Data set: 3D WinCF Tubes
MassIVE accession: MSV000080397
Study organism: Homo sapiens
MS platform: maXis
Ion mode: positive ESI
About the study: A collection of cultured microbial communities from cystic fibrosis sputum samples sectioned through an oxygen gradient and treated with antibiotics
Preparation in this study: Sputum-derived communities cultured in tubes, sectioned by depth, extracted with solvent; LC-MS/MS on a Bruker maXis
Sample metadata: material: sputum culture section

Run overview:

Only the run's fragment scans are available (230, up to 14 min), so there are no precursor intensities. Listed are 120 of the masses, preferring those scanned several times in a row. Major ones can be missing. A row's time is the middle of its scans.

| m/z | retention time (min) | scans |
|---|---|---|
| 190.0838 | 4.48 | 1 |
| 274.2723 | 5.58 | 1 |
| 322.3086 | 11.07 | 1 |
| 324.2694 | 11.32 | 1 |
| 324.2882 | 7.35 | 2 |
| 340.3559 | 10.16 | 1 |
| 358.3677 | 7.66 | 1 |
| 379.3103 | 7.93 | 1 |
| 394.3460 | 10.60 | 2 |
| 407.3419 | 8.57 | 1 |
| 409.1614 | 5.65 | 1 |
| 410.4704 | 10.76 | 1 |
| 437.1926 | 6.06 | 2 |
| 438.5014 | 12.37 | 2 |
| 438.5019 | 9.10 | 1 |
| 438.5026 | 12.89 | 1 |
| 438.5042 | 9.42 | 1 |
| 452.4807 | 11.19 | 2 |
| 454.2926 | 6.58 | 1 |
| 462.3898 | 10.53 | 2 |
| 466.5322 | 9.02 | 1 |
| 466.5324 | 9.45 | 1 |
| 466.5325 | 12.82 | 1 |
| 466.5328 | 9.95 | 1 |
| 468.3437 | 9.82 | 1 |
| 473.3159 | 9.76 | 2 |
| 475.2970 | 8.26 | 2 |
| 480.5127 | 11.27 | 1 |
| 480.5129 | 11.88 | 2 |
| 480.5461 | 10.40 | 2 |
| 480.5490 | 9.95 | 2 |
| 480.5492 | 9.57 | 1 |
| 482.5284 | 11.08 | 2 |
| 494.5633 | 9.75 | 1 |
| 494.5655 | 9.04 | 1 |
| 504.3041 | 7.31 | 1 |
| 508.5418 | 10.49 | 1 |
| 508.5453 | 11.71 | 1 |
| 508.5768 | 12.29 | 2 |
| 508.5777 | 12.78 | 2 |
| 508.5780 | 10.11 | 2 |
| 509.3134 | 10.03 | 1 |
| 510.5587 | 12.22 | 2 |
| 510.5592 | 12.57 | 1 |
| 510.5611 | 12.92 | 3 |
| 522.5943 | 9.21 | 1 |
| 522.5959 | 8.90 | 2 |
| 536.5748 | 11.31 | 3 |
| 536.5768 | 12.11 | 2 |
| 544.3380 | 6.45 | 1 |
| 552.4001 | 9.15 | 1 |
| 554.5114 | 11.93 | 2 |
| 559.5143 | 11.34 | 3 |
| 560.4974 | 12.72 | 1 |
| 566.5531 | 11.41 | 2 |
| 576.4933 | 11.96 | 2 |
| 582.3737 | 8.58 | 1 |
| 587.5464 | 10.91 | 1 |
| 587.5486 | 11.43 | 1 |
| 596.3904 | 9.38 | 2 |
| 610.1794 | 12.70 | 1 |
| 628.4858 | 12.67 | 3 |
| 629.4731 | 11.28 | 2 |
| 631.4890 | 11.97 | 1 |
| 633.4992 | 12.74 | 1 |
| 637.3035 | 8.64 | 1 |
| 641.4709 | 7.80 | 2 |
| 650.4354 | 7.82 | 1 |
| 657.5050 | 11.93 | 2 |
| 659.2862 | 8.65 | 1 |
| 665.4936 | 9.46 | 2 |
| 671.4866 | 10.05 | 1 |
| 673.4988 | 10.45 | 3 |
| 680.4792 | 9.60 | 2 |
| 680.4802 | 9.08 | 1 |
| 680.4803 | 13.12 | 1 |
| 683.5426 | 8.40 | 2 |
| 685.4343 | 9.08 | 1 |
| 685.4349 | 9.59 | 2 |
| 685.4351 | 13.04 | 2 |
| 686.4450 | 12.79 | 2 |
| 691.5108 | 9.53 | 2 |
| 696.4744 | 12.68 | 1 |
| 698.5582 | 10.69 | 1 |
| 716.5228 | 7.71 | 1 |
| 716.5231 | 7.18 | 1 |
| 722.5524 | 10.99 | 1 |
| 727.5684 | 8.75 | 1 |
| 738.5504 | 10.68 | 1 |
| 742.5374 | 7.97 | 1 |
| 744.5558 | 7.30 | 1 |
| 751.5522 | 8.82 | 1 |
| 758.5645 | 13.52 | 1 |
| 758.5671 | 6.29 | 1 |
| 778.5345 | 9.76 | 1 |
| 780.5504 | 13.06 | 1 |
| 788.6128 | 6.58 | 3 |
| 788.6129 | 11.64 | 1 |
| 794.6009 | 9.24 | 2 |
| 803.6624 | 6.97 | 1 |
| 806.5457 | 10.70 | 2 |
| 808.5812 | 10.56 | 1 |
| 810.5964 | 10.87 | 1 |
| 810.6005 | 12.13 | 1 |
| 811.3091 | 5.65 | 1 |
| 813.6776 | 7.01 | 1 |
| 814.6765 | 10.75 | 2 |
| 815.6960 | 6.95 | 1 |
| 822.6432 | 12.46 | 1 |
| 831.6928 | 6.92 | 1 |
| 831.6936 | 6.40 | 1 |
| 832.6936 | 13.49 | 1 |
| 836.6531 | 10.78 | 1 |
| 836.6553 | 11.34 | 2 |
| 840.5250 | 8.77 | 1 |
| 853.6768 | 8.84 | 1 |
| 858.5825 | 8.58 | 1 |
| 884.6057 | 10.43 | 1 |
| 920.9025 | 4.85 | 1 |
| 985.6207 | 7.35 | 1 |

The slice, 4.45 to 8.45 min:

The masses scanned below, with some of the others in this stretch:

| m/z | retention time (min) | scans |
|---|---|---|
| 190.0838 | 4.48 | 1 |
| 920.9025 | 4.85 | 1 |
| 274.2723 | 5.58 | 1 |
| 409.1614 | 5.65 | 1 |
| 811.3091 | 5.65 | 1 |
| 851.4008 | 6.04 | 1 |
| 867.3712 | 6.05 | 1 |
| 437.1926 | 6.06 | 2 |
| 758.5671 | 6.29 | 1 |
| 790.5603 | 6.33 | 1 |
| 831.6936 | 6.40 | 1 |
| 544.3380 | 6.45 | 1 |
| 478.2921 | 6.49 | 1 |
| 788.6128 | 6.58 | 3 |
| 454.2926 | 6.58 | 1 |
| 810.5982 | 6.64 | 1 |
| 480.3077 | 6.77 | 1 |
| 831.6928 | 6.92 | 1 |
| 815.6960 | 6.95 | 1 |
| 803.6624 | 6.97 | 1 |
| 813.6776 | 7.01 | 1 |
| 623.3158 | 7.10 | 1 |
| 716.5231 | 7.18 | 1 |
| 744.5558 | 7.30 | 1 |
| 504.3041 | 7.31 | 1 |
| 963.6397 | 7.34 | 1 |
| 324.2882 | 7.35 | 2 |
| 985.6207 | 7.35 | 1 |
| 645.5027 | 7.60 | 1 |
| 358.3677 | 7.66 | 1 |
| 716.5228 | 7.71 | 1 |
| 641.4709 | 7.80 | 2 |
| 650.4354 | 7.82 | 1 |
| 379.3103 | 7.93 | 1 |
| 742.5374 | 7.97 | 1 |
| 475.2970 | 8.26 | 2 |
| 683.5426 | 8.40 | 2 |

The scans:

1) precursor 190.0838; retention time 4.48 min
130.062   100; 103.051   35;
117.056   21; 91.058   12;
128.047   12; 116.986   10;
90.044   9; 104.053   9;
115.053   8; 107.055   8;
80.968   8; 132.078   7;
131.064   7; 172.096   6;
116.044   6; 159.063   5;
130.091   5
Tentative composition C9H13NNaO2+.
Fragment ions: m/z 132.078 C7H11NNa+ loss of C2H2O2; m/z 130.062 C7H9NNa+ loss of C2H4O2; m/z 128.047 C7H7NNa+ loss of C2H6O2

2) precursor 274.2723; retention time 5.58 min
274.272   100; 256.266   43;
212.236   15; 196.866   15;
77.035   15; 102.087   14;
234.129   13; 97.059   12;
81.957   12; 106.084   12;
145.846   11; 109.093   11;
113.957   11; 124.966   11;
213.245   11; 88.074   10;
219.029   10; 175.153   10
Tentative composition C16H36NO2+. A better scan would help confirm this. Some main peaks are unassigned, so the spectrum may be mixed.

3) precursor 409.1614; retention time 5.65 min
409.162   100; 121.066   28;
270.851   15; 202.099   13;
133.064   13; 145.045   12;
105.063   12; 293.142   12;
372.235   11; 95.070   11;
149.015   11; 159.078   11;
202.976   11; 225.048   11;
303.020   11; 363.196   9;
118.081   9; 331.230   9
Tentative composition C22H26NaO6+.

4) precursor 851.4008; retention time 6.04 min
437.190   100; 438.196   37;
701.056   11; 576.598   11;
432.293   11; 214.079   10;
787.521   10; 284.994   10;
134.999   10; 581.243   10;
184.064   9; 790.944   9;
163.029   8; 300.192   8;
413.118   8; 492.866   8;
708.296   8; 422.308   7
Tentative composition C48H60NaO12+. A better scan would help confirm this.

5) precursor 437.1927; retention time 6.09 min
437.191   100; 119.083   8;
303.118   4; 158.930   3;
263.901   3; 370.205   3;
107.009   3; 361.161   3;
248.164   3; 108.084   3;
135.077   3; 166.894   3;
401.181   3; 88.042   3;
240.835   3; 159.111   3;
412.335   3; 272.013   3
Tentative composition C24H30NaO6+.

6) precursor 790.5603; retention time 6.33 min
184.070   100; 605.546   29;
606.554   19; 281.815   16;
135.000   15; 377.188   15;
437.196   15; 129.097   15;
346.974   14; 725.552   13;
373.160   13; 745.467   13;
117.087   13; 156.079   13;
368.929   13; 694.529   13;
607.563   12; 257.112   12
Tentative composition C42H81NO10P+.

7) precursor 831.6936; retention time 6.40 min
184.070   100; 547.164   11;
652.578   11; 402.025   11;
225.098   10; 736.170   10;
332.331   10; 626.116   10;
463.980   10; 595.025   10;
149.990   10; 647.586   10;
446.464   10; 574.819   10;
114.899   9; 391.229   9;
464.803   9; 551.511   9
Tentative composition C47H96N2O7P+.

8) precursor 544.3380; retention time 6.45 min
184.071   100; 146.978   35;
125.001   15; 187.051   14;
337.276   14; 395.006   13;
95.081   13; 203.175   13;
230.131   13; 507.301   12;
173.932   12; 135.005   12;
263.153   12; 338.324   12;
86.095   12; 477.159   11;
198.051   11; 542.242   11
Tentative composition C28H51NO7P+. Class: Glycerophospholipids.
Fragment ions: m/z 198.051 C5H13NO5P+; m/z 187.051 C8H12O3P+; m/z 86.095 C5H12N+

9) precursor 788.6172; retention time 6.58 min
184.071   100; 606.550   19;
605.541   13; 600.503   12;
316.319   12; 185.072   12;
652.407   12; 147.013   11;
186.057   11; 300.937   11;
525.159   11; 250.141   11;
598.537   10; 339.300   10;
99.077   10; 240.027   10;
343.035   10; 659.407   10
PC 36:1, C44H86NO8P, [M+H]+; phosphatidylcholine by its class-specific fragments. Only the total of carbons and double bonds is known.
Fragment ions: m/z 598.537 C36H72NO5+ loss of C8H15O3P; m/z 316.319 C19H42NO2+; m/z 250.141 C14H20NO3+

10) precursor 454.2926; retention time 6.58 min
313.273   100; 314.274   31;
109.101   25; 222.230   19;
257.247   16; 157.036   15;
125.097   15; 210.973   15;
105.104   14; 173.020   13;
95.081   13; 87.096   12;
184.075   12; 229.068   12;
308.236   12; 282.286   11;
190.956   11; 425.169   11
Tentative composition C21H45NO7P+.
Fragment ions: m/z 313.273 C19H37O3+ loss of C2H8NO4P; m/z 308.236 C15H35NO3P+ loss of C6H10O4; m/z 257.247 C16H33O2+ loss of C5H12NO5P; m/z 173.020 C3H10O6P+; m/z 125.097 C8H13O+; m/z 109.101 C8H13+

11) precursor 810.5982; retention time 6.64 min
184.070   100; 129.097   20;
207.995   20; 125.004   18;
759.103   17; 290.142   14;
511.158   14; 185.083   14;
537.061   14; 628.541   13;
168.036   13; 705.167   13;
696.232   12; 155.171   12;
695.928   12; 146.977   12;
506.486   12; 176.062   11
Appears at about the same time as scan 9, and together they fit one molecule, C44H86NO8P, as [M+H]+ there and [M+Na]+ here. From this scan alone: Tentative composition C46H85NO8P+.

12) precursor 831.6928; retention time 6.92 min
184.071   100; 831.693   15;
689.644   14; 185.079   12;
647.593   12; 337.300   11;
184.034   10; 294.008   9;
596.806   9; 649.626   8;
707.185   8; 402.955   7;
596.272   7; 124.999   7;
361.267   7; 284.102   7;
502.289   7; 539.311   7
C47H96N2O7P+; most likely C47H92NO7P as [M+NH4]+. No structure assigned.
Fragment ions: m/z 831.693 precursor; m/z 284.102 C13H19NO4P+; m/z 185.079 C9H13O4+; m/z 124.999 C2H6O4P+

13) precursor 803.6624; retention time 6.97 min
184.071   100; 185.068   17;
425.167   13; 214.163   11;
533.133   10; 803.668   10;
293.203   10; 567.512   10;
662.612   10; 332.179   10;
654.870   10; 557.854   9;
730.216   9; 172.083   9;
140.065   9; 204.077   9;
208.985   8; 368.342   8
Tentative composition C45H92N2O7P+.

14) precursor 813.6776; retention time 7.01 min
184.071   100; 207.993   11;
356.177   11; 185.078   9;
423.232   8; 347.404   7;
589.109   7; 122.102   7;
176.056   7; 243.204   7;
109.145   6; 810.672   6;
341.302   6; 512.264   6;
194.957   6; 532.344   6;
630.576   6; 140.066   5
The ion is C47H94N2O6P+. A better scan would help confirm this.
Fragment ions: m/z 630.576 C41H76NO3+; m/z 341.302 C21H41O3+

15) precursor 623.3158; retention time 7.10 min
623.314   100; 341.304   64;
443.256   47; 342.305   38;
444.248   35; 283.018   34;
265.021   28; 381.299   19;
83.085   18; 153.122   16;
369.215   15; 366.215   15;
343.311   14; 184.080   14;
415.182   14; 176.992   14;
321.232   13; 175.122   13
A weak lead: LPI 18:0, C27H53O12P, [M+Na]+.
Fragment ions: m/z 623.314 precursor; m/z 369.215 C18H35NaO4P+; m/z 341.304 C21H41O3+; m/z 176.992 C3H7NaO5P+; m/z 83.085 C6H11+

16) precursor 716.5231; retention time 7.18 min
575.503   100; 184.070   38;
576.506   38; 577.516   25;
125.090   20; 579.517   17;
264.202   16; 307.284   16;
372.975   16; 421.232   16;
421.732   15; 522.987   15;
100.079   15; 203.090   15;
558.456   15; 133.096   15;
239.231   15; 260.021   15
Tentative composition C39H75NO8P+.

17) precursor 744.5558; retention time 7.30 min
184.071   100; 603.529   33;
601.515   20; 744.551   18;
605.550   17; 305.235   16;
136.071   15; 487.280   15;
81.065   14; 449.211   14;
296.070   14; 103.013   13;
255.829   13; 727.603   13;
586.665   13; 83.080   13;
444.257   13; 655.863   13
Tentative composition C41H79NO8P+. Some main peaks are unassigned, so the spectrum may be mixed.

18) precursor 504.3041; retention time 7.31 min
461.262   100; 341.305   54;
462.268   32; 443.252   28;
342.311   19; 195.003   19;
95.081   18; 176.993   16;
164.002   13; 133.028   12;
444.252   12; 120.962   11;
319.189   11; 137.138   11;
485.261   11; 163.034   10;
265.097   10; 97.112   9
Probably LPE 18:0, C23H48NO7P, as [M+Na]+.
Fragment ions: m/z 461.262 C21H43NaO7P+ loss of C2H5N; m/z 443.252 C21H41NaO6P+ loss of C2H7NO; m/z 341.305 C21H41O3+ loss of C2H7NNaO4P; m/z 133.028 C8H5O2+

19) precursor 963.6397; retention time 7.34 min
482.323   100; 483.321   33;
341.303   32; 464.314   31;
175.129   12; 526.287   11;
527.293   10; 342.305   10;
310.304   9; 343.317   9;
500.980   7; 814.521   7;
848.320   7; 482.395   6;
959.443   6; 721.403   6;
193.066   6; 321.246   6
Appears at about the same time as scan 18, and the two masses fit one molecule, C23H48NO7P, as [M+Na]+ there and [2M+H]+ here. So this ion is probably C46H97N2O14P2+.
Fragment ions: m/z 814.521 C36H82NO14P2+ loss of C10H15N; m/z 721.403 C32H67O13P2+; m/z 343.317 C21H43O3+; m/z 341.303 C21H41O3+

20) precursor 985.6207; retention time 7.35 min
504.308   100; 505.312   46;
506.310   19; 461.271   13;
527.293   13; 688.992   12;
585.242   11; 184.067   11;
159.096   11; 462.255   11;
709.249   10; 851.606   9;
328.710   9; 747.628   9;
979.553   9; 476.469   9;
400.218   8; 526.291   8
Comes out with scan 18, and the two masses fit one molecule, C23H48NO7P, as [M+Na]+ there and [2M+Na]+ here. The ion is then C46H96N2NaO14P2+.

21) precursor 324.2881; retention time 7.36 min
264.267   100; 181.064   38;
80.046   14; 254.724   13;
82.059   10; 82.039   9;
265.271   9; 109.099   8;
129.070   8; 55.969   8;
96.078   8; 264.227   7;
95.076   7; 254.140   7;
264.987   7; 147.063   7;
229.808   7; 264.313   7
The ion is C20H38NO2+. A better scan would help confirm this.
Fragment ions: m/z 264.267 C18H34N+ loss of C2H4O2; m/z 129.070 C10H9+

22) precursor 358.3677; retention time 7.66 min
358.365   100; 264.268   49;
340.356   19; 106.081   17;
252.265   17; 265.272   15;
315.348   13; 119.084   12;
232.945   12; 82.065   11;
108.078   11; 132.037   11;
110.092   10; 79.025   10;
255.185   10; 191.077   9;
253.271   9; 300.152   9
Tentative composition C22H48NO2+. Some main peaks are unassigned, so the spectrum may be mixed.

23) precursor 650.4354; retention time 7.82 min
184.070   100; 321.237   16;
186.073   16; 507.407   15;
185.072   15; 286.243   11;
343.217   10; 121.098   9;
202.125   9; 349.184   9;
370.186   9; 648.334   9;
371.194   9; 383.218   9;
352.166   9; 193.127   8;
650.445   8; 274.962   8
Tentative composition C33H65NO9P+. A better scan would help confirm this.

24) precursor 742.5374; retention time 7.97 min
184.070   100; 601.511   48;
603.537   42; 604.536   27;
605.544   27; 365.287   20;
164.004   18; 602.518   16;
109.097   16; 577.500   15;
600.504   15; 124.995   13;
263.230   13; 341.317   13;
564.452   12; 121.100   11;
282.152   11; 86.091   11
Tentative composition C41H77NO8P+.

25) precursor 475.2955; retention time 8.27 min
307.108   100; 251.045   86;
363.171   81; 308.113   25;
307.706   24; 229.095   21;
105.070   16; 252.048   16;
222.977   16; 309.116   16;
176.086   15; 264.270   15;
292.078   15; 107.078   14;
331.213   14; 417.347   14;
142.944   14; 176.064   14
Tentative composition C28H44O4P+. A better scan would help confirm this.

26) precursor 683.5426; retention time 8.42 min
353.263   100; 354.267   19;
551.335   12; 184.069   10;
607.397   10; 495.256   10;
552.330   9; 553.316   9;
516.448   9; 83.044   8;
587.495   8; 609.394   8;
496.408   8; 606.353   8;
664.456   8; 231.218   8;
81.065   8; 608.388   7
The ion is C38H76NaO8+. A better scan would help confirm this.
Fragment ions: m/z 353.263 C19H38NaO4+

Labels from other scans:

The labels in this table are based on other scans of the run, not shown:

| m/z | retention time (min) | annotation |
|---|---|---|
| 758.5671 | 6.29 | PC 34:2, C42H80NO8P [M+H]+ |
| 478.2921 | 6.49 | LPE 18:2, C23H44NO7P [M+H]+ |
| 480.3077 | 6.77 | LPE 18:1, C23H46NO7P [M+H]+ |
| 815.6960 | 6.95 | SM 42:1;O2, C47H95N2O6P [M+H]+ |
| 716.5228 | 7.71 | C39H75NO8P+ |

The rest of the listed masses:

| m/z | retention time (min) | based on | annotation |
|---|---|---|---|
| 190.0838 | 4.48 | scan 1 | tentatively C9H13NNaO2+ |
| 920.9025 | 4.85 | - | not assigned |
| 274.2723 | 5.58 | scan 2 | tentatively C16H36NO2+ (the spectrum may be mixed) |
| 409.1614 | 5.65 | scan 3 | tentatively C22H26NaO6+ |
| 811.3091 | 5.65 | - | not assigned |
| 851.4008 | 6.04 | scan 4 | tentatively C48H60NaO12+ |
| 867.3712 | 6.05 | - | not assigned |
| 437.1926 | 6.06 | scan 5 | tentatively C24H30NaO6+ |
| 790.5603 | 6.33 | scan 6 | tentatively C42H81NO10P+ |
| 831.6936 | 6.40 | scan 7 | tentatively C47H96N2O7P+ |
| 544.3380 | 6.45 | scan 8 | tentatively C28H51NO7P+ |
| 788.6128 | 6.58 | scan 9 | PC 36:1, C44H86NO8P [M+H]+ |
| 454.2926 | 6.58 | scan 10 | tentatively C21H45NO7P+ |
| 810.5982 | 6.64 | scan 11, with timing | tentatively C46H85NO8P+, though it may just be [M+Na]+ of the molecule that gives 788.6128 (PC 36:1) |
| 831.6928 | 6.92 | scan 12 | probably C47H92NO7P [M+NH4]+ |
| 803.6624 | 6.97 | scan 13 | tentatively C45H92N2O7P+ |
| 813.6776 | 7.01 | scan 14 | probably C47H94N2O6P+ |
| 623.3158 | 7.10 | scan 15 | tentatively LPI 18:0, C27H53O12P [M+Na]+ |
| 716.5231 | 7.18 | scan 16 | tentatively C39H75NO8P+ |
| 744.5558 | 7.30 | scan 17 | tentatively C41H79NO8P+ (the spectrum may be mixed) |
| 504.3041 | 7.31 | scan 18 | likely LPE 18:0, C23H48NO7P [M+Na]+ |
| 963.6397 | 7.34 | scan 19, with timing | probably [2M+H]+ of the molecule that gives 504.3041 (likely LPE 18:0) |
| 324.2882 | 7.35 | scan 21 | probably C20H38NO2+ |
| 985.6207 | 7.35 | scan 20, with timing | probably [2M+Na]+ of the molecule that gives 504.3041 (likely LPE 18:0) |
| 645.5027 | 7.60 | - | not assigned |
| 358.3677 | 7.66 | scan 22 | tentatively C22H48NO2+ (the spectrum may be mixed) |
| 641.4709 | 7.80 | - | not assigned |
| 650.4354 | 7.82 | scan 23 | tentatively C33H65NO9P+ |
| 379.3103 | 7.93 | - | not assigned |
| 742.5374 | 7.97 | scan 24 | tentatively C41H77NO8P+ |
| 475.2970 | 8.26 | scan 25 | tentatively C28H44O4P+ |
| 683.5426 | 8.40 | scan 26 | probably C38H76NaO8+ |

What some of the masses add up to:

- At 7.31 min, 3 masses probably come from one molecule, likely LPE 18:0 (C23H48NO7P): 504.3041 [M+Na]+, 963.6397 [2M+H]+ and 985.6207 [2M+Na]+.